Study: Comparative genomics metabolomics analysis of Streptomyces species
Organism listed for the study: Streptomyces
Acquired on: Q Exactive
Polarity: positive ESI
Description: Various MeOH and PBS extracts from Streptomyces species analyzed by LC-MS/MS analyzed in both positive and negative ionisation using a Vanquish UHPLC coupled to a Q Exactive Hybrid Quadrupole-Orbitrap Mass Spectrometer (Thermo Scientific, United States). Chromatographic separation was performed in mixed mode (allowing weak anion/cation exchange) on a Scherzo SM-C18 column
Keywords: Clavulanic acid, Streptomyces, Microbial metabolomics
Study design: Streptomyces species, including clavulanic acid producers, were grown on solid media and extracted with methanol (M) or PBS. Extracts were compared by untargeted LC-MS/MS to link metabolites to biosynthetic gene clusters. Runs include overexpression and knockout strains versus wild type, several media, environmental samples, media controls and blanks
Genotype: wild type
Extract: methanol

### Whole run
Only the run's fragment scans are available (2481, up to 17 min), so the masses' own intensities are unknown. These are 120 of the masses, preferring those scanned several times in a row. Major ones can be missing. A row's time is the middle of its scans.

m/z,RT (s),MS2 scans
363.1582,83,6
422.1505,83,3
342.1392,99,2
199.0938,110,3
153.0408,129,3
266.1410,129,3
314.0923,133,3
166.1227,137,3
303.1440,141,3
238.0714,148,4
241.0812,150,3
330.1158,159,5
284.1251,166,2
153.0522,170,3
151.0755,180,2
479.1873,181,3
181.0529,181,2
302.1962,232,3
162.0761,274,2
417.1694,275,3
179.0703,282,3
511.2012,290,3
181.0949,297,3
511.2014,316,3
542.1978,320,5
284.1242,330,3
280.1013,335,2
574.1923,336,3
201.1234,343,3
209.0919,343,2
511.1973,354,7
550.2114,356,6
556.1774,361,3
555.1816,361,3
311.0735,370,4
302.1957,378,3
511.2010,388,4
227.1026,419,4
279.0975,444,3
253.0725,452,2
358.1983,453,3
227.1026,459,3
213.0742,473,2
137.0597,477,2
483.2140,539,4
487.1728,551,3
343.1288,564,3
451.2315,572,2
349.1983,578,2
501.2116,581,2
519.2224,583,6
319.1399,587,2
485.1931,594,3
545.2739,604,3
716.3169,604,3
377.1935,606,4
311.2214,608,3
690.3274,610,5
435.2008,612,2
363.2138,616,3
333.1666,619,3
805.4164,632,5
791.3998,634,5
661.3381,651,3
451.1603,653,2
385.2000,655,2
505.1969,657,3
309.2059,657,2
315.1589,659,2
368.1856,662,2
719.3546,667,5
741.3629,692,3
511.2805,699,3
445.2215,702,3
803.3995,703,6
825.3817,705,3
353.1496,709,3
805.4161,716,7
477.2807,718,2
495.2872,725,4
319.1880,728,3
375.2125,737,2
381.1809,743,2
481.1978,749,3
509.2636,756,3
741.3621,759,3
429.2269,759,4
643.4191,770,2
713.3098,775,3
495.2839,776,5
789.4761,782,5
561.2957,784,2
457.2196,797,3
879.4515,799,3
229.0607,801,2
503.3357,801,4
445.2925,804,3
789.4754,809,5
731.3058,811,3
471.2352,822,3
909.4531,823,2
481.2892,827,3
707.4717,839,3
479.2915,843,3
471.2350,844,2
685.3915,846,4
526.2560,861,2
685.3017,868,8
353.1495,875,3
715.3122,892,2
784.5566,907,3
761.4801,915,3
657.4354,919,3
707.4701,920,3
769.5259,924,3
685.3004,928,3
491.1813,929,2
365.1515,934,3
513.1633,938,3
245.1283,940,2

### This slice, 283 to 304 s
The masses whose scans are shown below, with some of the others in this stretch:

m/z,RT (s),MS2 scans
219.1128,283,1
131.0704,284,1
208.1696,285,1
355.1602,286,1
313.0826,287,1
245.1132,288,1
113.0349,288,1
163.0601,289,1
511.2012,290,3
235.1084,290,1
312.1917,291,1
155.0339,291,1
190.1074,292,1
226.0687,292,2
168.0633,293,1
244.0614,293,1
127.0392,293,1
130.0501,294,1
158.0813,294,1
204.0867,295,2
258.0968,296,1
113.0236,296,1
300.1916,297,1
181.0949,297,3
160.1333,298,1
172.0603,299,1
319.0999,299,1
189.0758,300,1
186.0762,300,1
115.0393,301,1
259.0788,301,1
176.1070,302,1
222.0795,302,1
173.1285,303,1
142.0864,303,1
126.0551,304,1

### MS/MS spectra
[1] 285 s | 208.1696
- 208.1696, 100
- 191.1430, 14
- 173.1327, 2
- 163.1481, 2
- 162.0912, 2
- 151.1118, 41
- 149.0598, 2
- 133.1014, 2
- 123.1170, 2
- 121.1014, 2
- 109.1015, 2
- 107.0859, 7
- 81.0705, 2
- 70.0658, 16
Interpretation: C13H22NO+; most likely C13H21NO as [M+H]+. No structure assigned.
Annotated peaks: 208.1696 C13H22NO+ precursor; 191.1430 C13H19O+; 163.1481 C12H19+; 151.1118 C10H15O+; 133.1014 C10H13+; 123.1170 C9H15+; 121.1014 C9H13+; 109.1015 C8H13+; 107.0859 C8H11+; 81.0705 C6H9+; 70.0658 C4H8N+

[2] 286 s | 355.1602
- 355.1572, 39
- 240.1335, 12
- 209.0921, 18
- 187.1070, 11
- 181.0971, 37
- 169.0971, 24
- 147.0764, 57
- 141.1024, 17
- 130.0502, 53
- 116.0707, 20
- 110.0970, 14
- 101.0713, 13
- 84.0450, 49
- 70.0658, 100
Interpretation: C15H23N4O6+; most likely C15H22N4O6 as [M+H]+. No structure assigned.
Structure candidates, most likely first: Glu-Pro-Gln, NC(=O)CCC(NC(=O)C1CCCN1C(=O)C(N)CCC(=O)O)C(=O)O as [M+H-H2O]+: 0.19; NC(=O)CCC(NC(=O)C1CCCN1C(=O)C1CCC(=O)N1)C(=O)O as [M+H]+ (in silico): 0.15; other: 0.66
Annotated peaks: 209.0921 C10H13N2O3+; 181.0971 C9H13N2O2+; 169.0971 C8H13N2O2+; 147.0764 C5H11N2O3+; 141.1024 C7H13N2O+; 130.0502 C5H8NO3+; 116.0707 C5H10NO2+; 110.0970 C7H12N+; 101.0713 C4H9N2O+; 84.0450 C4H6NO+; 70.0658 C4H8N+

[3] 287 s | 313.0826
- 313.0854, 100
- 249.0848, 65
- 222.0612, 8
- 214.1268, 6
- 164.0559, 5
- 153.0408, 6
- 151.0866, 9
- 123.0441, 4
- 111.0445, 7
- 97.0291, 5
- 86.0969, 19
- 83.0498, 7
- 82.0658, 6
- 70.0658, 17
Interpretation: By mass alone: 123.0441 C7H7O2+, 111.0445 C6H7O2+, 86.0969 C5H12N+. Commonly read as 86.0969 (leucine or isoleucine immonium), though other structures fit. Formula: undetermined. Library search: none.

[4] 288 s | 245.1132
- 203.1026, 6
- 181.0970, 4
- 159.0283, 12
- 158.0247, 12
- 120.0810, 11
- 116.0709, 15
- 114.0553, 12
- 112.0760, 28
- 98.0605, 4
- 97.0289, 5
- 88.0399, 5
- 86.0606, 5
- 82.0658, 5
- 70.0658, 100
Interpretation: C10H17N2O5+; most likely C10H16N2O5 as [M+H]+. No structure assigned. Class: Carboxylic acids and derivatives.
Structure candidates for C10H16N2O5 [M+H]+, most likely first: CC(=O)N1CCCC1C(=O)NC(CO)C(=O)O (in silico): 0.09; Prolylglutamic acid, O=C(O)CCC(NC(=O)C1CCCN1)C(=O)O: 0.03; other: 0.88
Annotated peaks: 203.1026 C8H15N2O4+; 181.0970 C9H13N2O2+; 159.0283 C6H7O5+; 120.0810 C8H10N+; 116.0709 C5H10NO2+; 114.0553 C5H8NO2+; 112.0760 C6H10NO+; 97.0289 C5H5O2+; 88.0399 C3H6NO2+; 86.0606 C4H8NO+; 82.0658 C5H8N+; 70.0658 C4H8N+

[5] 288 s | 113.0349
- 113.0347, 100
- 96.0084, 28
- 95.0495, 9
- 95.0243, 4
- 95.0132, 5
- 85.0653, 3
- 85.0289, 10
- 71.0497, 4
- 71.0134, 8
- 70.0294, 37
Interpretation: C4H5N2O2+; most likely C4H4N2O2 as [M+H]+. No structure assigned.
Annotated peaks: 113.0347 C4H5N2O2+ precursor; 96.0084 C4H2NO2+; 95.0243 C4H3N2O+; 71.0134 C3H3O2+; 70.0294 C3H4NO+

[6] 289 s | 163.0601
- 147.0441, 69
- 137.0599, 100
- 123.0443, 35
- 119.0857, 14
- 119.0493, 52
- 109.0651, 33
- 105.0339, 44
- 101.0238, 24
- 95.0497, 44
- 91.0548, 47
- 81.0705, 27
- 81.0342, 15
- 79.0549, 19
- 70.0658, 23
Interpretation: By mass alone: 109.0651 C7H9O+, 101.0238 C4H5O3+, 95.0497 C6H7O+, 91.0548 C7H7+. Commonly read as 91.0548 (benzyl or tropylium), though other structures fit. Formula: undetermined. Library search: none.

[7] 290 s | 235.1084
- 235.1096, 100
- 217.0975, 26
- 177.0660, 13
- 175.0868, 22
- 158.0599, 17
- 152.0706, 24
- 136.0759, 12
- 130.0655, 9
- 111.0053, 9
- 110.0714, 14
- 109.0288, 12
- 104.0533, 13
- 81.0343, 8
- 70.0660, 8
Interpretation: Tentative composition C12H15N2O3+. This scan alone may not settle the call.
Annotated peaks: 235.1096 C12H15N2O3+ precursor; 217.0975 C12H13N2O2+; 177.0660 C9H9N2O2+; 175.0868 C10H11N2O+; 158.0599 C10H8NO+; 152.0706 C8H10NO2+; 136.0759 C8H10NO+; 130.0655 C9H8N+; 109.0288 C6H5O2+; 81.0343 C5H5O+; 70.0660 C4H8N+

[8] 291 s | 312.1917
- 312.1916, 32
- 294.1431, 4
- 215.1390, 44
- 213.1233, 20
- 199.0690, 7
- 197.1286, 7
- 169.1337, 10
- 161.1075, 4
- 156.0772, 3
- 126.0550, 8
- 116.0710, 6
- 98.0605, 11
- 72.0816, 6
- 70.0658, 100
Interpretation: C15H26N3O4+; most likely C15H25N3O4 as [M+H]+. No structure assigned. Class: Polypeptides.
Structure candidates for C15H25N3O4 [M+H]+, most likely first: Pro-Pro-Val, CC(C)C(NC(=O)C1CCCN1C(=O)C1CCCN1)C(=O)O: 0.39; Val-pro-pro, CC(C)C(N)C(=O)N1CCCC1C(=O)N1CCCC1C(=O)O: 0.11; Pro-Val-Pro, CC(C)C(NC(=O)C1CCCN1)C(=O)N1CCCC1C(=O)O: 0.07; other: 0.43
Annotated peaks: 312.1916 C15H26N3O4+ precursor; 215.1390 C10H19N2O3+; 213.1233 C10H17N2O3+; 197.1286 C10H17N2O2+; 169.1337 C9H17N2O+; 161.1075 C10H13N2+; 126.0550 C6H8NO2+; 116.0710 C5H10NO2+; 98.0605 C5H8NO+; 72.0816 C4H10N+; 70.0658 C4H8N+

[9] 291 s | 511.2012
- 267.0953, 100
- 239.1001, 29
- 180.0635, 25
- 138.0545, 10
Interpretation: Tentative composition C20H32N4NaO10+.
Annotated peaks: 267.0953 C10H16N2NaO5+; 239.1001 C9H16N2NaO4+; 180.0635 C7H11NNaO3+; 138.0545 C7H8NO2+

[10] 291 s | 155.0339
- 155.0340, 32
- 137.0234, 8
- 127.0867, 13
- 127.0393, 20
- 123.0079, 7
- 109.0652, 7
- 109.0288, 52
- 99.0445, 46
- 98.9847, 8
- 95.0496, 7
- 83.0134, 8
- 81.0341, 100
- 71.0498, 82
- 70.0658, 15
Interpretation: Mass differences fit CO to 127.0393, CH2O2 to 109.0288, C2H2O3 to 81.0341. By mass alone: 127.0393 C6H7O3+, 109.0288 C6H5O2+, 99.0445 C5H7O2+, 95.0496 C6H7O+, 83.0134 C4H3O2+. Formula: undetermined. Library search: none.

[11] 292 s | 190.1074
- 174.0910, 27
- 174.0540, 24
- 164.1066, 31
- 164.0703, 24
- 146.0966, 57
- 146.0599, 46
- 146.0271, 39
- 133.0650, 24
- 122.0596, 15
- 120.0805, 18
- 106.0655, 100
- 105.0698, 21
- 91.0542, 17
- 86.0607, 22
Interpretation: The ion is C8H16NO4+. Much of the strong signal is not assigned to this ion.

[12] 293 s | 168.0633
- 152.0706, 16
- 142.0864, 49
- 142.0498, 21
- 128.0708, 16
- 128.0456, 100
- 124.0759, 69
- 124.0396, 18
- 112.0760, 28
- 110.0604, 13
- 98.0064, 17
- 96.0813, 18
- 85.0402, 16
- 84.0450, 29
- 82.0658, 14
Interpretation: The ion is C6H11NNaO3+. This ion alone may not settle the call.

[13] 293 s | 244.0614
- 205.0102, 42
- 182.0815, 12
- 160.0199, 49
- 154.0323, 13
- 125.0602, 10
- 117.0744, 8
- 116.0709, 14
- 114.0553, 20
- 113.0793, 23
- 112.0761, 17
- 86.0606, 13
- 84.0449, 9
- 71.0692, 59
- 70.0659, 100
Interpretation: C8H15NNaO4S+; most likely C8H15NO4S as [M+Na]+. No structure assigned. This ion alone may not settle the call.
Annotated peaks: 154.0323 C7H8NOS+; 125.0602 C7H9O2+; 117.0744 C6H13S+; 116.0709 C5H10NO2+; 114.0553 C5H8NO2+; 112.0761 C6H10NO+; 86.0606 C4H8NO+; 84.0449 C4H6NO+; 70.0659 C4H8N+

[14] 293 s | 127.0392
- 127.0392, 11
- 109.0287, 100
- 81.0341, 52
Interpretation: The ion is C6H7O3+. May be an in-source fragment.
Annotated peaks: 127.0392 C6H7O3+ precursor; 109.0287 C6H5O2+; 81.0341 C5H5O+

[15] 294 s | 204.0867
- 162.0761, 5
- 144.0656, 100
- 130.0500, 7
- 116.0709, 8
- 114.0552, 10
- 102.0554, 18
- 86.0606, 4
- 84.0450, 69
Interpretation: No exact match. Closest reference: N-acetyl-dl-glutamic acid, CC(=O)NC(CCC(=O)O)C(=O)O ([M+H]+ 190.0710), shifted by +14.0157 (+CH2). Formula C8H13NO5, [M+H]+. Likely change: one more CH2 (methylated form or homolog). The scaffold is a hypothesis.
Annotated peaks: 162.0761 C6H12NO4+; 144.0656 C6H10NO3+; 130.0500 C5H8NO3+; 116.0709 C5H10NO2+; 102.0554 C4H8NO2+; 86.0606 C4H8NO+; 84.0450 C4H6NO+

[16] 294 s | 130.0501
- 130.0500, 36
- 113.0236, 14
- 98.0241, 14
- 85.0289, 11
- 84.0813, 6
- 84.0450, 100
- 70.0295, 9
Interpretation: The ion is C5H8NO3+.
Annotated peaks: 130.0500 C5H8NO3+ precursor; 113.0236 C5H5O3+; 98.0241 C4H4NO2+; 85.0289 C4H5O2+; 84.0450 C4H6NO+; 70.0295 C3H4NO+

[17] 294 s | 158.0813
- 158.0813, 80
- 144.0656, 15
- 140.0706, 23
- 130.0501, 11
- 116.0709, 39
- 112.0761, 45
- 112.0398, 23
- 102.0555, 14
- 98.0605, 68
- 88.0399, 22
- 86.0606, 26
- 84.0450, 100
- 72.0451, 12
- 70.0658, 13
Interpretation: C7H12NO3+; most likely C7H11NO3 as [M+H]+. No structure assigned.
Annotated peaks: 158.0813 C7H12NO3+ precursor; 144.0656 C6H10NO3+; 140.0706 C7H10NO2+; 130.0501 C5H8NO3+; 116.0709 C5H10NO2+; 112.0761 C6H10NO+; 112.0398 C5H6NO2+; 102.0555 C4H8NO2+; 98.0605 C5H8NO+; 88.0399 C3H6NO2+; 86.0606 C4H8NO+; 84.0450 C4H6NO+; 72.0451 C3H6NO+; 70.0658 C4H8N+

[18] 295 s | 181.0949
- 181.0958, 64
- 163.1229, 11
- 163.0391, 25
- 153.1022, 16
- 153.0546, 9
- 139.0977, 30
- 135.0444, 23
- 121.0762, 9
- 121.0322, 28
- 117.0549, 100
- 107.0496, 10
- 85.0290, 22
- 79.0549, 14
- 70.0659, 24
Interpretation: By mass alone: 139.0977 C6H11N4+, 85.0290 C4H5O2+. Formula: undetermined. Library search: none.

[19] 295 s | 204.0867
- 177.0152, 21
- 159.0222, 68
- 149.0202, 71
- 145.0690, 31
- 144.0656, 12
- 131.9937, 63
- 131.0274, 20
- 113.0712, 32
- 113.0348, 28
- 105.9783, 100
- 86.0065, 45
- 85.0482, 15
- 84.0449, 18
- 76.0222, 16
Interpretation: The ion is C8H14NO5+. This scan alone may not settle the call. Much of the strong signal is not assigned to this ion.

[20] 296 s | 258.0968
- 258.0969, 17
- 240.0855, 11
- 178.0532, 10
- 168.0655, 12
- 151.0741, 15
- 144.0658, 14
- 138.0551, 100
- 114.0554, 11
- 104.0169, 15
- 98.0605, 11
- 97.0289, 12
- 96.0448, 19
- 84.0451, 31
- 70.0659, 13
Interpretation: Tentative composition C11H16NO6+.
Annotated peaks: 258.0969 C11H16NO6+ precursor; 168.0655 C8H10NO3+; 144.0658 C6H10NO3+; 138.0551 C7H8NO2+; 114.0554 C5H8NO2+; 98.0605 C5H8NO+; 97.0289 C5H5O2+; 96.0448 C5H6NO+; 84.0451 C4H6NO+; 70.0659 C4H8N+

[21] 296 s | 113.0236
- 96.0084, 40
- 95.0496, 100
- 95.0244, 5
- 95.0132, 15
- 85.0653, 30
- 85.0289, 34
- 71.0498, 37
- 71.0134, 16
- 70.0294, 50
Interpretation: C5H5O3+; most likely C5H4O3 as [M+H]+. No structure assigned.

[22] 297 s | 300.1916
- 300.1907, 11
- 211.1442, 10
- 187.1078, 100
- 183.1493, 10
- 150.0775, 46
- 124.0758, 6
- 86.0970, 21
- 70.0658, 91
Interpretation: C14H26N3O4+; most likely C14H25N3O4 as [M+H]+. No structure assigned.
Structure candidates for C14H25N3O4 [M+H]+, most likely first: Ile-Pro-Ala, CCC(C)C(N)C(=O)N1CCCC1C(=O)NC(C)C(=O)O: 0.16; Leu-Pro-Ala, CC(C)CC(N)C(=O)N1CCCC1C(=O)NC(C)C(=O)O: 0.11; other: 0.73
Annotated peaks: 300.1907 C14H26N3O4+ precursor; 211.1442 C11H19N2O2+; 187.1078 C8H15N2O3+; 183.1493 C10H19N2O+; 124.0758 C7H10NO+; 86.0970 C5H12N+; 70.0658 C4H8N+

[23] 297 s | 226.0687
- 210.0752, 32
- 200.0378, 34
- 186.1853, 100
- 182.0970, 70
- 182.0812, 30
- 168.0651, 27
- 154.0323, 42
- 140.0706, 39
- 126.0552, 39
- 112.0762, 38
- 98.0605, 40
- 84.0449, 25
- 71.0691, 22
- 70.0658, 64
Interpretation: Comes out with scan 15, and together they fit one molecule, C8H13NO5, as [M+H]+ there and [M+Na]+ here. So this ion is probably C8H13NNaO5+.
Annotated peaks: 168.0651 C8H10NO3+; 140.0706 C7H10NO2+; 126.0552 C6H8NO2+; 112.0762 C6H10NO+; 98.0605 C5H8NO+; 84.0449 C4H6NO+; 70.0658 C4H8N+

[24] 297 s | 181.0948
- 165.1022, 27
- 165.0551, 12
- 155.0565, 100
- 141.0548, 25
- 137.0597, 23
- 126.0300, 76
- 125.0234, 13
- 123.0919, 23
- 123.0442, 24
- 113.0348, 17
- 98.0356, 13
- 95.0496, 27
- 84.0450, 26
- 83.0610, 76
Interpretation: The ion is C7H14N2NaO2+. This ion alone may not settle the call. Much of the strong signal is not assigned to this ion.

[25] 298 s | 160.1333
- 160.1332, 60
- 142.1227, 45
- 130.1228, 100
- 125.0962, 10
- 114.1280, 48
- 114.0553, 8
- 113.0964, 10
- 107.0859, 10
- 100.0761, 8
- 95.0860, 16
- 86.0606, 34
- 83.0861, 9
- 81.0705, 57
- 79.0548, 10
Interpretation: The ion is C8H18NO2+.
Annotated peaks: 160.1332 C8H18NO2+ precursor; 142.1227 C8H16NO+; 130.1228 C7H16NO+; 125.0962 C8H13O+; 114.1280 C7H16N+; 113.0964 C7H13O+; 107.0859 C8H11+; 100.0761 C5H10NO+; 95.0860 C7H11+; 86.0606 C4H8NO+; 83.0861 C6H11+; 81.0705 C6H9+; 79.0548 C6H7+

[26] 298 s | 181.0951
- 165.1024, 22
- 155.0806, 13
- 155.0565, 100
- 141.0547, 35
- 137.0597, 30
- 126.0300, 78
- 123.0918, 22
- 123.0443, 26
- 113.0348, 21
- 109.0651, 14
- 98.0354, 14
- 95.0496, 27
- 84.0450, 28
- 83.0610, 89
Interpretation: Tentative composition C7H14N2NaO2+. This ion alone may not settle the call. Much of the strong signal is not assigned to this ion.

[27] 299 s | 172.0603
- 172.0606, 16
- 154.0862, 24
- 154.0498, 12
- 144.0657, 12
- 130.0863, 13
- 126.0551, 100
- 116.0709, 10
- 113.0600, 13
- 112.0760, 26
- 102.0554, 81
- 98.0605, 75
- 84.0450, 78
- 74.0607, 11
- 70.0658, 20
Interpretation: The ion is C7H10NO4+.
Structure candidates, most likely first: N-acetyl-dl-glutamic acid, CC(=O)NC(CCC(=O)O)C(=O)O as [M+H-H2O]+: 0.07; CC(=O)C(=O)NC(C(=O)O)C(C)O as [M+H-H2O]+ (in silico): 0.06; 2-(ethynylamino)pentanedioic acid, C#CNC(CCC(=O)O)C(=O)O as [M+H]+: 0.06; 1-oxaldehydoylpyrrolidine-2-carboxylic acid, O=CC(=O)N1CCCC1C(=O)O as [M+H]+: 0.04; other: 0.77
Annotated peaks: 172.0606 C7H10NO4+ precursor; 154.0498 C7H8NO3+; 144.0657 C6H10NO3+; 126.0551 C6H8NO2+; 116.0709 C5H10NO2+; 113.0600 C6H9O2+; 102.0554 C4H8NO2+; 98.0605 C5H8NO+; 84.0450 C4H6NO+; 74.0607 C3H8NO+; 70.0658 C4H8N+

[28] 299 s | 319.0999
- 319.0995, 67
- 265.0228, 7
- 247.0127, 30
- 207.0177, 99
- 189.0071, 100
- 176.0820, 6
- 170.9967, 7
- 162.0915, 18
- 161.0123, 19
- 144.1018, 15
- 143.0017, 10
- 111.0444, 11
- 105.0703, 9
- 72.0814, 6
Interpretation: By mass alone: 144.1018 C7H14NO2+, 111.0444 C6H7O2+, 105.0703 C8H9+. Formula: undetermined. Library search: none.

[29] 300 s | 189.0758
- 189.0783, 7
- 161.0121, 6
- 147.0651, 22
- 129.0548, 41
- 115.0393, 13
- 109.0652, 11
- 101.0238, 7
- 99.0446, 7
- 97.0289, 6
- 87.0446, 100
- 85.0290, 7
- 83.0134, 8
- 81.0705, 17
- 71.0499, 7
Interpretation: The ion is C8H13O5+.
Annotated peaks: 189.0783 C8H13O5+ precursor; 147.0651 C6H11O4+; 129.0548 C6H9O3+; 115.0393 C5H7O3+; 109.0652 C7H9O+; 101.0238 C4H5O3+; 99.0446 C5H7O2+; 97.0289 C5H5O2+; 87.0446 C4H7O2+; 85.0290 C4H5O2+; 83.0134 C4H3O2+; 81.0705 C6H9+; 71.0499 C4H7O+

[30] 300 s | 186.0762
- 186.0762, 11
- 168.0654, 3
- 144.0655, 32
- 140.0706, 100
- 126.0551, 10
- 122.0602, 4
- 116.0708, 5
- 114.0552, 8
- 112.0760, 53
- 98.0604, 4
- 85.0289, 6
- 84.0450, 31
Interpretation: The ion is C8H12NO4+.
Annotated peaks: 186.0762 C8H12NO4+ precursor; 144.0655 C6H10NO3+; 140.0706 C7H10NO2+; 126.0551 C6H8NO2+; 116.0708 C5H10NO2+; 114.0552 C5H8NO2+; 112.0760 C6H10NO+; 98.0604 C5H8NO+; 85.0289 C4H5O2+; 84.0450 C4H6NO+

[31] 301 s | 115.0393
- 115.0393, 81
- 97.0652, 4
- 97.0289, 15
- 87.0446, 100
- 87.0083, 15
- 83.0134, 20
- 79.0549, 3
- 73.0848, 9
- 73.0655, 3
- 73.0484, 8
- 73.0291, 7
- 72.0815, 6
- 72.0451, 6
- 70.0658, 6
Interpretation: The ion is C5H7O3+.
Annotated peaks: 115.0393 C5H7O3+ precursor; 97.0289 C5H5O2+; 87.0446 C4H7O2+; 87.0083 C3H3O3+; 83.0134 C4H3O2+; 73.0291 C3H5O2+

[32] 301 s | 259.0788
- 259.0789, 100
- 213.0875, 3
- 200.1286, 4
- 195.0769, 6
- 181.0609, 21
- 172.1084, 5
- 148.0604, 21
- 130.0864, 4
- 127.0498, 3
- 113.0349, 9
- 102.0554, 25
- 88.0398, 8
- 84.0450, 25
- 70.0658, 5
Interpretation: By mass alone: 148.0604 C5H10NO4+, 113.0349 C4H5N2O2+, 102.0554 C4H8NO2+, 88.0398 C3H6NO2+, 84.0450 C4H6NO+. Commonly read as 84.0450 (glutamate or glutamine fragment), though other structures fit. Formula: undetermined. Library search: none.

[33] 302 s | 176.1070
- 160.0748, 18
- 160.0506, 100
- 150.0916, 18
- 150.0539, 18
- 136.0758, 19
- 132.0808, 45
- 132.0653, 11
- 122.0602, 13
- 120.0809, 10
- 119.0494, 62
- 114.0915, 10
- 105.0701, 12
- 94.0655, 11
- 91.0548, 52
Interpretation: C11H14NO+; most likely C11H13NO as [M+H]+. No structure assigned.
Structure candidates for C11H13NO [M+H]+, most likely first: P-Dimethylaminocinnamaldehyde, CN(C)c1ccc(C=CC=O)cc1: 0.14; 3,9-dimethyl-2,3-dihydro-1,4-benzoxazepine, Cc1cccc2c1OCC(C)N=C2: 0.04; other: 0.82
Annotated peaks: 150.0916 C9H12NO+; 136.0758 C8H10NO+; 132.0808 C9H10N+; 122.0602 C7H8NO+; 120.0809 C8H10N+; 119.0494 C8H7O+; 105.0701 C8H9+; 94.0655 C6H8N+; 91.0548 C7H7+

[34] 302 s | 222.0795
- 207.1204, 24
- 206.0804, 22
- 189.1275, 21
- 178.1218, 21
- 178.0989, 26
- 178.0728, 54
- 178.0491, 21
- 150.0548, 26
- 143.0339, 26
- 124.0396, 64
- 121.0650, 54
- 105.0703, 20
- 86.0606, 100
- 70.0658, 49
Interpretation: C8H16NO4S+; most likely C8H15NO4S as [M+H]+. No structure assigned. Class: Carboxylic acids and derivatives. This scan alone may not settle the call.
Structure candidates for C8H15NO4S [M+H]+, most likely first: CCC(=O)NC(CCS(C)=O)C(=O)O (in silico): 0.18; other: 0.82
Annotated peaks: 150.0548 C8H8NO2+; 143.0339 C6H7O4+; 124.0396 C6H6NO2+; 121.0650 C8H9O+; 105.0703 C8H9+; 86.0606 C4H8NO+; 70.0658 C4H8N+

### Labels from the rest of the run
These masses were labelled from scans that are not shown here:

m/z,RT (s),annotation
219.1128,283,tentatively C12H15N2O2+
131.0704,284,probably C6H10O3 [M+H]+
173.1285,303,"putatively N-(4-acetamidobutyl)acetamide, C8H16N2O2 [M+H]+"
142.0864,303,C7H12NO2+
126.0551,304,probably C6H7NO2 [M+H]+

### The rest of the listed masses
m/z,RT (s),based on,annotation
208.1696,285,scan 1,probably C13H21NO [M+H]+
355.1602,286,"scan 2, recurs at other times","probably C15H22N4O6 [M+H]+ (perhaps background, or a peak's tail)"
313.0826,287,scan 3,not assigned
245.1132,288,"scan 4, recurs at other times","probably C10H16N2O5 [M+H]+ (perhaps background, or a peak's tail)"
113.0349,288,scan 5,probably C4H4N2O2 [M+H]+
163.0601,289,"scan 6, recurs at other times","not assigned (perhaps background, or a peak's tail)"
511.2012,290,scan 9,tentatively C20H32N4NaO10+
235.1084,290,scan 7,tentatively C12H15N2O3+
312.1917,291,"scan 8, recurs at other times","probably C15H25N3O4 [M+H]+ (perhaps background, or a peak's tail)"
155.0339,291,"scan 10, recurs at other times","not assigned (perhaps background, or a peak's tail)"
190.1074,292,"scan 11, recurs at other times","probably C8H16NO4+ (the spectrum may be mixed) (perhaps background, or a peak's tail)"
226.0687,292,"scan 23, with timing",probably [M+Na]+ of the molecule that gives 204.0867 (C8H13NO5)
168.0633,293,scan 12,probably C6H11NNaO3+
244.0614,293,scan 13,probably C8H15NO4S [M+Na]+
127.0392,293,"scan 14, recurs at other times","C6H7O3+ (perhaps background, or a peak's tail)"
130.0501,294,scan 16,C5H8NO3+
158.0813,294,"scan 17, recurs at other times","probably C7H11NO3 [M+H]+ (perhaps background, or a peak's tail)"
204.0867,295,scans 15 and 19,probably C8H13NO5 [M+H]+
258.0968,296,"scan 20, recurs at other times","tentatively C11H16NO6+ (perhaps background, or a peak's tail)"
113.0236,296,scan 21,probably C5H4O3 [M+H]+
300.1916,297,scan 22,probably C14H25N3O4 [M+H]+
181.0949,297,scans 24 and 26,probably C7H14N2NaO2+ (the spectrum may be mixed)
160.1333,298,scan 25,C8H18NO2+
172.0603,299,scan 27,C7H10NO4+
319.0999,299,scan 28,not assigned
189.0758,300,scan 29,C8H13O5+
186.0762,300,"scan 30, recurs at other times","C8H12NO4+ (perhaps background, or a peak's tail)"
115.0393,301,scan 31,C5H7O3+
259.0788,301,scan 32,not assigned
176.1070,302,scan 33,probably C11H13NO [M+H]+
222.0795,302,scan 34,probably C8H15NO4S [M+H]+

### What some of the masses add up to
- At 295 s, 2 masses probably come from one molecule, C8H13NO5: 204.0867 [M+H]+ and 226.0687 [M+Na]+.